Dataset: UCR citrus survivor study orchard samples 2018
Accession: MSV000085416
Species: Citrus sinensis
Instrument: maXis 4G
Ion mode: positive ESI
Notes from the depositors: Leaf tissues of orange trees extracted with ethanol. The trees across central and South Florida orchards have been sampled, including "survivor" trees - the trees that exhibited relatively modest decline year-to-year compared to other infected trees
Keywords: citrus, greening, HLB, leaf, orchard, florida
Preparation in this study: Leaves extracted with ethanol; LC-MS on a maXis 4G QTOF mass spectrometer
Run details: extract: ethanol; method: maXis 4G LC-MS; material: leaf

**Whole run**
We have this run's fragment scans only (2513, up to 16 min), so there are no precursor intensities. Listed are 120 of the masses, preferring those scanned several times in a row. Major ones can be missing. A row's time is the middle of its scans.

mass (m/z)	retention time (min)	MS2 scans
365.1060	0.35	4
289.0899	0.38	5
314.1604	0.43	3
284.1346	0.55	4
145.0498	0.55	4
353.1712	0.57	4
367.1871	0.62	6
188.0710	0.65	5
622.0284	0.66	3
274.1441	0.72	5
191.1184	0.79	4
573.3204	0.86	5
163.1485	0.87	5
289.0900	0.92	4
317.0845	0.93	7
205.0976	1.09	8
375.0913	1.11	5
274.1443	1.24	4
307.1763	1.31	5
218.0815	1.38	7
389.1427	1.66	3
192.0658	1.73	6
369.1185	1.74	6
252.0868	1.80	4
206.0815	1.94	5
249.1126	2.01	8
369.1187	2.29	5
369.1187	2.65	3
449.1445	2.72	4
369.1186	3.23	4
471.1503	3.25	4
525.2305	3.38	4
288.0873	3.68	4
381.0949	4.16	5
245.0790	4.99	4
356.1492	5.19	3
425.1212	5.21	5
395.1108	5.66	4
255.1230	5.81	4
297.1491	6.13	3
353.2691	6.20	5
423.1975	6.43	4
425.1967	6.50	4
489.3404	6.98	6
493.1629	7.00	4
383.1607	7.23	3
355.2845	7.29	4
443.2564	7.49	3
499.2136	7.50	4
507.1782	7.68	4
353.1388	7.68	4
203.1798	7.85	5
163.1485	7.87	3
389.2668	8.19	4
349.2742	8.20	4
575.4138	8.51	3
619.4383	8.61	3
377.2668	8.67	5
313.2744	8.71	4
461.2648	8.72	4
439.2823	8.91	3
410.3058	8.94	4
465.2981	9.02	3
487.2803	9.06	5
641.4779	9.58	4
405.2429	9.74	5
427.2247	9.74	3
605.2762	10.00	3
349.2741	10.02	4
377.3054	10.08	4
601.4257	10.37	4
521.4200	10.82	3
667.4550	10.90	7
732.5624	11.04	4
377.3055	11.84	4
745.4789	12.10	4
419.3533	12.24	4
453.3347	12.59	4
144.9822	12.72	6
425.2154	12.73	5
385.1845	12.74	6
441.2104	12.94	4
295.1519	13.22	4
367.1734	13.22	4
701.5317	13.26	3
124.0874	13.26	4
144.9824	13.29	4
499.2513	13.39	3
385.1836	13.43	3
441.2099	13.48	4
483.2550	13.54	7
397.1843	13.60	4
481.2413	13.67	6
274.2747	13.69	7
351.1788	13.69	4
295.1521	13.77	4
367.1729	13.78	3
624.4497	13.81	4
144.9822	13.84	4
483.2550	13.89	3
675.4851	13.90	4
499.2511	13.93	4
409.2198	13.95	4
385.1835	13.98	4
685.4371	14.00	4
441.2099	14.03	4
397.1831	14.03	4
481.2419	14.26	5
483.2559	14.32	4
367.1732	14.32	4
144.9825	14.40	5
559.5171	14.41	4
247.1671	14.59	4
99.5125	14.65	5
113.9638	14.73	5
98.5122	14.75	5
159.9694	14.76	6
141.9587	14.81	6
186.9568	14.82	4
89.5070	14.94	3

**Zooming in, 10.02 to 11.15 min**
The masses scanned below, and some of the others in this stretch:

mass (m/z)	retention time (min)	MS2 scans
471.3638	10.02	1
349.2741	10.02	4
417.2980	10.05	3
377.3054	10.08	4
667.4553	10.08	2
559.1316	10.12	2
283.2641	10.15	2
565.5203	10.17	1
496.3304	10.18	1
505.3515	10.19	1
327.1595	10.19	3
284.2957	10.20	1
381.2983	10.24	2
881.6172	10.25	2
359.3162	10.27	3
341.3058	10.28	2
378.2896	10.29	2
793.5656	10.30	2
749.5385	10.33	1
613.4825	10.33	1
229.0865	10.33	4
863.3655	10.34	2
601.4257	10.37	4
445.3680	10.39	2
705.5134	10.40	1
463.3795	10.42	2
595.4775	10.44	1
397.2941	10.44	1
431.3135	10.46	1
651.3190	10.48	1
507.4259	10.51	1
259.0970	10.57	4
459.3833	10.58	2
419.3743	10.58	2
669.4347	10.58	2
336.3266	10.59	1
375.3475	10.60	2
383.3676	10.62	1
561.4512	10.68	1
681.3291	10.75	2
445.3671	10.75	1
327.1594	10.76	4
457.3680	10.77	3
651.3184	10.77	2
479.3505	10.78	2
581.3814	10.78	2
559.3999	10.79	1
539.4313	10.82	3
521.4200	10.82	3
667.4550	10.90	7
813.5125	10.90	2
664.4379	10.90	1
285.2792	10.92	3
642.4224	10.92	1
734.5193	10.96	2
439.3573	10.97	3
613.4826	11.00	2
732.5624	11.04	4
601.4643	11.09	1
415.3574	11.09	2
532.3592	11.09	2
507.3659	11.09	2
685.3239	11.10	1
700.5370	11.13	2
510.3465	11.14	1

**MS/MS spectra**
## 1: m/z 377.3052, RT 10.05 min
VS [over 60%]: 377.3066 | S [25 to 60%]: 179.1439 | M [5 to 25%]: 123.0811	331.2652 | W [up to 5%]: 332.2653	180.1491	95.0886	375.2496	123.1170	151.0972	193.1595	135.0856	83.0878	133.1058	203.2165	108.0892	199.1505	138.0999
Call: The ion is C24H41O3+. Confidence 0.94.
Fragment ions:
123.0811 C8H11O+
123.1170 C9H15+
179.1439 C12H19O+
193.1595 C13H21O+
377.3066 precursor

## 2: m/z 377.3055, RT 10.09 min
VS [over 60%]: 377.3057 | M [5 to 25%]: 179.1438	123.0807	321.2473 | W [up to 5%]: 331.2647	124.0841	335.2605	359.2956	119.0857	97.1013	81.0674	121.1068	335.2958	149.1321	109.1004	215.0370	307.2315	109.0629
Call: The ion is C24H41O3+. Confidence 0.99.
Fragment ions:
97.1013 C7H13+
109.1004 C8H13+
119.0857 C9H11+
123.0807 C8H11O+
149.1321 C11H17+
179.1438 C12H19O+
331.2647 C22H35O2+
335.2958 C22H39O2+
359.2956 C24H39O2+
377.3057 precursor

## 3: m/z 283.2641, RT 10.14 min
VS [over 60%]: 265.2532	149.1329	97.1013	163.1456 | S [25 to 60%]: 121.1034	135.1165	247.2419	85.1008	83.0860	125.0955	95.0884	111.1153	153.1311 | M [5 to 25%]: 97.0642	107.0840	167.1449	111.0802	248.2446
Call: The ion is C18H35O2+. Confidence 1.00.
Fragment ions:
83.0860 C6H11+
85.1008 C6H13+
97.0642 C6H9O+
97.1013 C7H13+
111.0802 C7H11O+
125.0955 C8H13O+
135.1165 C10H15+
149.1329 C11H17+
247.2419 C18H31+
265.2532 C18H33O+

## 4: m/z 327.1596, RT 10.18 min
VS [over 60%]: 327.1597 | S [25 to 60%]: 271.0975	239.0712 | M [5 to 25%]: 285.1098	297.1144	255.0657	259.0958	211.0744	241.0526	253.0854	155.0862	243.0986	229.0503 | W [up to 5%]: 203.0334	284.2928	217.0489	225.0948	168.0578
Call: C20H23O4+; most likely C20H22O4 as [M+H]+. No structure assigned. Confidence 0.96.
Candidates for C20H22O4 [M+H]+, with the chance of each:
Dentatin, C=CC(C)(C)c1c2c(c(OC)c3ccc(=O)oc13)C=CC(C)(C)O2: 0.29
C=CC(C)(C)c1c(OC)c2c(c3ccc(=O)oc13)OC(C)(C)C=C2: 0.17
none of these: 0.54
Fragment ions:
155.0862 C12H11+
168.0578 C12H8O+•
203.0334 C11H7O4+
217.0489 C12H9O4+
229.0503 C13H9O4+
239.0712 C15H11O3+
253.0854 C16H13O3+
255.0657 C15H11O4+
271.0975 C16H15O4+
327.1597 precursor

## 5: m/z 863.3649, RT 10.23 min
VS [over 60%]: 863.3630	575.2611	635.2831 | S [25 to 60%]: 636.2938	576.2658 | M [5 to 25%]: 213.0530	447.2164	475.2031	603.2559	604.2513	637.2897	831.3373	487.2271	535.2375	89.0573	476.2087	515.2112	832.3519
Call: Best ion formula, uncertain: C46H56KN4O10+. Confidence 0.56.
Fragment ions:
831.3373 C45H52KN4O9+
863.3630 precursor

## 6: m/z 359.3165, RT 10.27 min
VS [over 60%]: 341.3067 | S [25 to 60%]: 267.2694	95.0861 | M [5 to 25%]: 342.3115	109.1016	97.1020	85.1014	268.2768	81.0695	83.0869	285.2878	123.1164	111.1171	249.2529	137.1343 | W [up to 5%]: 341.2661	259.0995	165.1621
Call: C21H42O4, [M+H]+: MG 18:0 or an isomer (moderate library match). Branching and the place of the chain on the backbone are not determined. Class: monoacylglycerol.
Fragment ions:
81.0695 C6H9+
85.1014 C6H13+
95.0861 C7H11+
97.1020 C7H13+
109.1016 C8H13+
111.1171 C8H15+
123.1164 C9H15+
267.2694 C18H35O+
341.3067 C21H41O3+

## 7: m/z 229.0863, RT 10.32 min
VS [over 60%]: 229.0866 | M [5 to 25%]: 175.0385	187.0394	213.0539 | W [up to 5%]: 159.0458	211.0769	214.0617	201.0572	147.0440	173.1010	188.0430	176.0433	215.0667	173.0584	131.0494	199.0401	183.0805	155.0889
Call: C14H13O3+; most likely C14H12O3 as [M+H]+. No structure assigned. Confidence 0.96.
Candidates for C14H12O3 [M+H]+, with the chance of each:
Seselin, CC1(C)C=Cc2c(ccc3ccc(=O)oc23)O1: 0.19
Xanthyletin, CC1(C)C=Cc2cc3ccc(=O)oc3cc2O1: 0.11
none of these: 0.70
Fragment ions:
131.0494 C9H7O+
147.0440 C9H7O2+
175.0385 C10H7O3+
183.0805 C13H11O+
187.0394 C11H7O3+
199.0401 C12H7O3+
213.0539 C13H9O3+
214.0617 C13H10O3+•
229.0866 precursor

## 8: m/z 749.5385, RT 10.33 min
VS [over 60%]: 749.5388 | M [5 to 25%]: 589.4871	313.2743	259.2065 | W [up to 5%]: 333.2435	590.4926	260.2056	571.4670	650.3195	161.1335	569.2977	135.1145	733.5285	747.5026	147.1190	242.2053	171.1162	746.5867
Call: Not annotated.

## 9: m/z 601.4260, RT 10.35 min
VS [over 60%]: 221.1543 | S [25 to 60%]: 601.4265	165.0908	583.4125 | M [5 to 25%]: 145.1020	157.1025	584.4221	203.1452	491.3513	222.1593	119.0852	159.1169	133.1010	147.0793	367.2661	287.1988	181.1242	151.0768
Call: The ion is C40H57O4+. Confidence 0.97. Likely class: Prenol lipids.
Fragment ions:
119.0852 C9H11+
133.1010 C10H13+
145.1020 C11H13+
159.1169 C12H15+
165.0908 C10H13O2+
221.1543 C14H21O2+
491.3513 C33H47O3+
584.4221 C40H56O3+•
601.4265 precursor

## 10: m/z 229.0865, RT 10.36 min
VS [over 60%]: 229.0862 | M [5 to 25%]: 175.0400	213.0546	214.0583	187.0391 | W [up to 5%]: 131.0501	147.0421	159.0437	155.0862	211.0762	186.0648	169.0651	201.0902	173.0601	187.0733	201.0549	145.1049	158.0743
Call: C14H13O3+; most likely C14H12O3 as [M+H]+. No structure assigned. Confidence 0.96.
Candidates for C14H12O3 [M+H]+, with the chance of each:
Seselin, CC1(C)C=Cc2c(ccc3ccc(=O)oc23)O1: 0.19
Xanthyletin, CC1(C)C=Cc2cc3ccc(=O)oc3cc2O1: 0.11
none of these: 0.70
Fragment ions:
131.0501 C9H7O+
155.0862 C12H11+
159.0437 C10H7O2+
169.0651 C12H9O+
173.0601 C11H9O2+
175.0400 C10H7O3+
187.0391 C11H7O3+
201.0549 C12H9O3+
211.0762 C14H11O2+
213.0546 C13H9O3+
229.0862 precursor

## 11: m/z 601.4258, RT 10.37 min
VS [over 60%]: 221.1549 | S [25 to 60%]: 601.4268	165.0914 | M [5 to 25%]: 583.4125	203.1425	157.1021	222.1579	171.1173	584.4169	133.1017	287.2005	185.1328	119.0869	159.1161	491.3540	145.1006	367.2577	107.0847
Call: The ion is C40H57O4+. Confidence 1.00. Likely class: Prenol lipids.
Fragment ions:
107.0847 C8H11+
133.1017 C10H13+
145.1006 C11H13+
157.1021 C12H13+
159.1161 C12H15+
165.0914 C10H13O2+
171.1173 C13H15+
185.1328 C14H17+
203.1425 C14H19O+
221.1549 C14H21O2+
287.2005 C19H27O2+
491.3540 C33H47O3+
601.4268 precursor

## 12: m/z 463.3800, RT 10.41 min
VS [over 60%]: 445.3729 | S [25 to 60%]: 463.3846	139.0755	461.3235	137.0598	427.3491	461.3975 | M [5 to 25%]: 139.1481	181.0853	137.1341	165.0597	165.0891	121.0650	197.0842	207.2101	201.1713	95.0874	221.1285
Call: The ion is C29H51O4+. A better scan would help confirm this.

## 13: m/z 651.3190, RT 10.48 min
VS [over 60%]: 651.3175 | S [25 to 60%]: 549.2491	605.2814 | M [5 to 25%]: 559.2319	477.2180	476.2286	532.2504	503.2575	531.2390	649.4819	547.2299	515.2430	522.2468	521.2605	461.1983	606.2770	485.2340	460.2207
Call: Best ion formula, uncertain: C38H43N4O6+. Confidence 0.74.
Fragment ions:
460.2207 C36H28+•
461.1983 C29H25N4O2+
477.2180 C31H29N2O3+
521.2605 C37H33N2O+
522.2468 C28H34N4O6+•
531.2390 C33H31N4O3+
532.2504 C35H34NO4+
549.2491 C33H33N4O4+
651.3175 precursor

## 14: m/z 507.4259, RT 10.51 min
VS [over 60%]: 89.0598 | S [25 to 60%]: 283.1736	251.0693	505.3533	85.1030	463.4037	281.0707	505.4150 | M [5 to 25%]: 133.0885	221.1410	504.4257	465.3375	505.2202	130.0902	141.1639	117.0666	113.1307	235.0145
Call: Best ion formula, uncertain: C28H59O7+. Much of the strong signal is not assigned to this ion.

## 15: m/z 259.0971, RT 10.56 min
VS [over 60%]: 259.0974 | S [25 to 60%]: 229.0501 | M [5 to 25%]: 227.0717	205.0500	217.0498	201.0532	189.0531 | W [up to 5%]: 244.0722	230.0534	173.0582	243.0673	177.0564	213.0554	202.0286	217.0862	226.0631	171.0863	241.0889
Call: Neutral losses: CH4O to 227.0717, C3H6 to 217.0498, C2H6O to 213.0554.

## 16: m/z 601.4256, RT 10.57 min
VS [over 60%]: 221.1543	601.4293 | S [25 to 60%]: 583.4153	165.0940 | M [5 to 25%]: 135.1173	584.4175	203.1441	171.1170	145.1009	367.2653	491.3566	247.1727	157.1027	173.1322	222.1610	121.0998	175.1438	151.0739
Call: The ion is C40H57O4+. Confidence 0.97. Likely class: Prenol lipids.
Fragment ions:
135.1173 C10H15+
145.1009 C11H13+
171.1170 C13H15+
173.1322 C13H17+
203.1441 C14H19O+
221.1543 C14H21O2+
222.1610 C14H22O2+•
583.4153 C40H55O3+
601.4293 precursor

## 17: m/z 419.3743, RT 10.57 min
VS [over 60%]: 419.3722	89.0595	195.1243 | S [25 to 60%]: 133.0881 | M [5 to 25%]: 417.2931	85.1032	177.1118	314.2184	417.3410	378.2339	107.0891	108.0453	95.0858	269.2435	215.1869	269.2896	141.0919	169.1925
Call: Best ion formula, uncertain: C24H51O5+. A better scan would help confirm this.

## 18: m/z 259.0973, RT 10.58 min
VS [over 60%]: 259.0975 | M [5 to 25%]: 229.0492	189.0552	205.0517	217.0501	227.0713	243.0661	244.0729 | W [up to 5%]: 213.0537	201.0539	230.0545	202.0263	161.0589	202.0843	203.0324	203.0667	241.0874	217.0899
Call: C15H15O4+; most likely C15H14O4 as [M+H]+. No structure assigned. Confidence 0.90. Likely class: Coumarins and derivatives.
Candidates for C15H14O4 [M+H]+, with the chance of each:
Xanthoxyletin, COc1c2c(cc3oc(=O)ccc13)OC(C)(C)C=C2: 0.24
5-Methoxyseselin, COc1cc2c(c3oc(=O)ccc13)C=CC(C)(C)O2: 0.07
none of these: 0.69
Fragment ions:
189.0552 C11H9O3+
201.0539 C12H9O3+
202.0263 C11H6O4+•
217.0501 C12H9O4+
227.0713 C14H11O3+
229.0492 C13H9O4+
243.0661 C14H11O4+
244.0729 C14H12O4+•
259.0975 precursor

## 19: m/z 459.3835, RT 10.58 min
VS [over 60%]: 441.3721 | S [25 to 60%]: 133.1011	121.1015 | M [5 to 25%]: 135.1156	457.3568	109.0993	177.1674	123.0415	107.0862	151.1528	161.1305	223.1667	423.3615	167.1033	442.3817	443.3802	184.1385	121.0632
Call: C30H51O3+; most likely C30H50O3 as [M+H]+. No structure assigned. Confidence 0.76.
Candidates for C30H50O3 [M+H]+, with the chance of each:
Dihydroniloticin, CC(CC(O)C1OC1(C)C)C1CCC2(C)C3=CCC4C(C)(C)C(O)CCC4(C)C3CCC12C: 0.31
Dammarenolic acid, C=C(C)C1CCC2(C)C(CCC3C(C(C)(O)CCC=C(C)C)CCC32C)C1(C)CCC(=O)O: 0.07
Urol (pharmaceutical), CC1(C)CC2=C3CCC4C5(C)CCC(O)C(C)(CO)C5CCC4(C)C3(C)CCC2(C)C(O)C1: 0.04
none of these: 0.58
Fragment ions:
107.0862 C8H11+
121.1015 C9H13+
133.1011 C10H13+
423.3615 C30H47O+
441.3721 C30H49O2+
442.3817 C30H50O2+•

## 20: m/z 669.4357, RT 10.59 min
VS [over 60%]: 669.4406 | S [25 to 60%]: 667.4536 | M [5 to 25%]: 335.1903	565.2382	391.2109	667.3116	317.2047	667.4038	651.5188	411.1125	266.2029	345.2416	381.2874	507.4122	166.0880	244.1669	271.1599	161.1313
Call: Best ion formula, uncertain: C40H61O8+. A better scan would help confirm this.

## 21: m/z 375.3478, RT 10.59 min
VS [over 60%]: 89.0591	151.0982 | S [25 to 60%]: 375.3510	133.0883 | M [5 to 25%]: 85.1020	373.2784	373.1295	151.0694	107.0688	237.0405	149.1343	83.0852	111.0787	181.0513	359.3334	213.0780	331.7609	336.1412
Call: C22H47O4+; most likely C22H46O4 as [M+H]+. No structure assigned.

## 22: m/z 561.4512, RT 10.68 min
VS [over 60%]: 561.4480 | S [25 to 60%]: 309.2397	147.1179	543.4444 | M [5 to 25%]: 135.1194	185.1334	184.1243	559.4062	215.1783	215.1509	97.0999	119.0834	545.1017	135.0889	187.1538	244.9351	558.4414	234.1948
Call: Unknown.

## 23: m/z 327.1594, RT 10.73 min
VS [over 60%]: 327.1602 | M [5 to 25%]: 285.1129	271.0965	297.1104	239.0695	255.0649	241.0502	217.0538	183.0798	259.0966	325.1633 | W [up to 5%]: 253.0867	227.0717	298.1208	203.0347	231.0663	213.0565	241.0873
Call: C20H23O4+; most likely C20H22O4 as [M+H]+. No structure assigned. Confidence 0.97.
Candidates for C20H22O4 [M+H]+, with the chance of each:
Dentatin, C=CC(C)(C)c1c2c(c(OC)c3ccc(=O)oc13)C=CC(C)(C)O2: 0.29
C=CC(C)(C)c1c(OC)c2c(c3ccc(=O)oc13)OC(C)(C)C=C2: 0.17
none of these: 0.54
Fragment ions:
183.0798 C13H11O+
203.0347 C11H7O4+
231.0663 C13H11O4+
241.0502 C14H9O4+
253.0867 C16H13O3+
255.0649 C15H11O4+
259.0966 C15H15O4+
271.0965 C16H15O4+
285.1129 C17H17O4+
298.1208 C18H18O4+•
327.1602 precursor

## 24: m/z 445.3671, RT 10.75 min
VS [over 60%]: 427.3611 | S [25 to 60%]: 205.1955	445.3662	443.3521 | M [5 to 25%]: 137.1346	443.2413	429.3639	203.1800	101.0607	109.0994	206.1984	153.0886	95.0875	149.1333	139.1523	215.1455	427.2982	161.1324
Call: Small ions: 161.1324 C12H17+.

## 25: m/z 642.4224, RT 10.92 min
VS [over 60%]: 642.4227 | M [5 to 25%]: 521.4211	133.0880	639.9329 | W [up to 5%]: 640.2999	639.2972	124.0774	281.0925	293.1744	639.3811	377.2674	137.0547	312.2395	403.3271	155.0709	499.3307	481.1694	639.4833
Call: Small ions: 155.0709 C8H11O3+.

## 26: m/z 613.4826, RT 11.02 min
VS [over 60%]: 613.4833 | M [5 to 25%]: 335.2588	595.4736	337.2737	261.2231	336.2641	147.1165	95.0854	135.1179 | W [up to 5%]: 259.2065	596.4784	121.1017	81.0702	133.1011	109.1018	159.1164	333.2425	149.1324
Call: C39H65O5+; most likely C39H64O5 as [M+H]+. No structure assigned. Confidence 0.94. Likely class: Glycerolipids.
Fragment ions:
81.0702 C6H9+
95.0854 C7H11+
109.1018 C8H13+
121.1017 C9H13+
133.1011 C10H13+
135.1179 C10H15+
147.1165 C11H15+
149.1324 C11H17+
159.1164 C12H15+
259.2065 C18H27O+
333.2425 C21H33O3+
335.2588 C21H35O3+
337.2737 C21H37O3+
595.4736 C39H63O4+
613.4833 precursor

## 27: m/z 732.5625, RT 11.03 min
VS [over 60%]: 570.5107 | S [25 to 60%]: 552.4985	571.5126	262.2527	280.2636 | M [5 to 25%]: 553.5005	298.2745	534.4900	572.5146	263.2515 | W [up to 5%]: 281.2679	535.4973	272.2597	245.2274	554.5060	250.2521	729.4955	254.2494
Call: C40H78NO10+; most likely C40H77NO10 as [M+H]+. No structure assigned. Confidence 0.98. Likely class: Sphingolipids.
Fragment ions:
245.2274 C18H29+
262.2527 C18H32N+
272.2597 C16H34NO2+
280.2636 C18H34NO+
298.2745 C18H36NO2+
534.4900 C34H64NO3+
552.4985 C34H66NO4+
570.5107 C34H68NO5+

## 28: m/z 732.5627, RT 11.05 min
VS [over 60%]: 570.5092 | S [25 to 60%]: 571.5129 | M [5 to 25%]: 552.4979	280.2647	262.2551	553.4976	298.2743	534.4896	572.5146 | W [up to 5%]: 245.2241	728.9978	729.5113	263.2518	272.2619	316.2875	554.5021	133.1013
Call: C40H78NO10+; most likely C40H77NO10 as [M+H]+. No structure assigned. Confidence 0.95. Likely class: Sphingolipids.
Fragment ions:
280.2647 C18H34NO+
298.2743 C18H36NO2+
534.4896 C34H64NO3+
552.4979 C34H66NO4+
553.4976 C38H65O2+
570.5092 C34H68NO5+

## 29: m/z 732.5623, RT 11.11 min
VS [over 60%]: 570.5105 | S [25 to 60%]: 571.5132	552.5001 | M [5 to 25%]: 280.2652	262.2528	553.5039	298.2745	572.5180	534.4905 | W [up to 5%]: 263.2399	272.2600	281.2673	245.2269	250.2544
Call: C40H78NO10+; most likely C40H77NO10 as [M+H]+. No structure assigned. Confidence 0.97. Likely class: Sphingolipids.
Fragment ions:
262.2528 C18H32N+
298.2745 C18H36NO2+
534.4905 C34H64NO3+
552.5001 C34H66NO4+
570.5105 C34H68NO5+

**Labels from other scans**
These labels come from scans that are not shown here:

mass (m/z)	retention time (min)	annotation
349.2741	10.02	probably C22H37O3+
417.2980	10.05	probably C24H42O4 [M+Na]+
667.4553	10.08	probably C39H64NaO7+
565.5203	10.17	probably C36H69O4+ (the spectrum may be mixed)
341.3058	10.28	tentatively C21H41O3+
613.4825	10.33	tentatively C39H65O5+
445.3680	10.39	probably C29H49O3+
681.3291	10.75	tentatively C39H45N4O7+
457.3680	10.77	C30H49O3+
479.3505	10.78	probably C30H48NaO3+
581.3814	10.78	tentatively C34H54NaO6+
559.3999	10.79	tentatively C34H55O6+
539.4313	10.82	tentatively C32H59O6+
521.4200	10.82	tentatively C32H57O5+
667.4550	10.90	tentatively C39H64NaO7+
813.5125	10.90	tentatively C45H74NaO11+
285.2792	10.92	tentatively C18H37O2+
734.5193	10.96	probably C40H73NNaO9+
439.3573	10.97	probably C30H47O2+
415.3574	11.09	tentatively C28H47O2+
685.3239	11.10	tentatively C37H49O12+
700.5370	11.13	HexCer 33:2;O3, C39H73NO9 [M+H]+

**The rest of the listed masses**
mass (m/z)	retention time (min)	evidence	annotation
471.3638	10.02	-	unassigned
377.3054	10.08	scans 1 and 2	C24H41O3+
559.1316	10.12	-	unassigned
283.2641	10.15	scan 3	C18H35O2+
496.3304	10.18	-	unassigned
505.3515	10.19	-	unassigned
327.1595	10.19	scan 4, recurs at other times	probably C20H22O4 [M+H]+ (perhaps background, or a peak's tail)
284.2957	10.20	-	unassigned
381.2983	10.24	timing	probably [M+Na]+ of the molecule that gives 359.3162 (tentatively MG 18:0 or an isomer)
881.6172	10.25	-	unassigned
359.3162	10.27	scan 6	tentatively MG 18:0 or an isomer, C21H42O4 [M+H]+
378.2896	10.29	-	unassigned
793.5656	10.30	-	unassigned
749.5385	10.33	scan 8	unassigned
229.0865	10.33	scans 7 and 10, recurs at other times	probably C14H12O3 [M+H]+ (perhaps background, or a peak's tail)
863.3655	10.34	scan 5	tentatively C46H56KN4O10+
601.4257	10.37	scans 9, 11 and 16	C40H57O4+
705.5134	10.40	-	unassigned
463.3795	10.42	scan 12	probably C29H51O4+
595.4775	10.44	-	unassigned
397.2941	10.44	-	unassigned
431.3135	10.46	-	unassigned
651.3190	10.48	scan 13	tentatively C38H43N4O6+
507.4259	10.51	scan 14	tentatively C28H59O7+ (the spectrum may be mixed)
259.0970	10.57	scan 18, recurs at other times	probably C15H14O4 [M+H]+ (perhaps background, or a peak's tail)
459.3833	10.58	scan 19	probably C30H50O3 [M+H]+
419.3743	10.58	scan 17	tentatively C24H51O5+
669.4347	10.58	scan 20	tentatively C40H61O8+
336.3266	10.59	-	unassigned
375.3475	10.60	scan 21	probably C22H46O4 [M+H]+
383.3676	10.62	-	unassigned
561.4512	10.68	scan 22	unassigned
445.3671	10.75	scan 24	unassigned
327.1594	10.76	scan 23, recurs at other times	probably C20H22O4 [M+H]+ (perhaps background, or a peak's tail)
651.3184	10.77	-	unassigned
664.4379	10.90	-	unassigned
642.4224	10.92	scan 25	unassigned
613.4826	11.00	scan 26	probably C39H64O5 [M+H]+
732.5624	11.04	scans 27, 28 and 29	probably C40H77NO10 [M+H]+
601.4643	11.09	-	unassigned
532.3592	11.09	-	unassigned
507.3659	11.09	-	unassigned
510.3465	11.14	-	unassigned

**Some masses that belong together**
- At 10.27 min, 2 masses probably come from one molecule, tentatively MG 18:0 or an isomer (C21H42O4): 359.3162 [M+H]+ and 381.2983 [M+Na]+.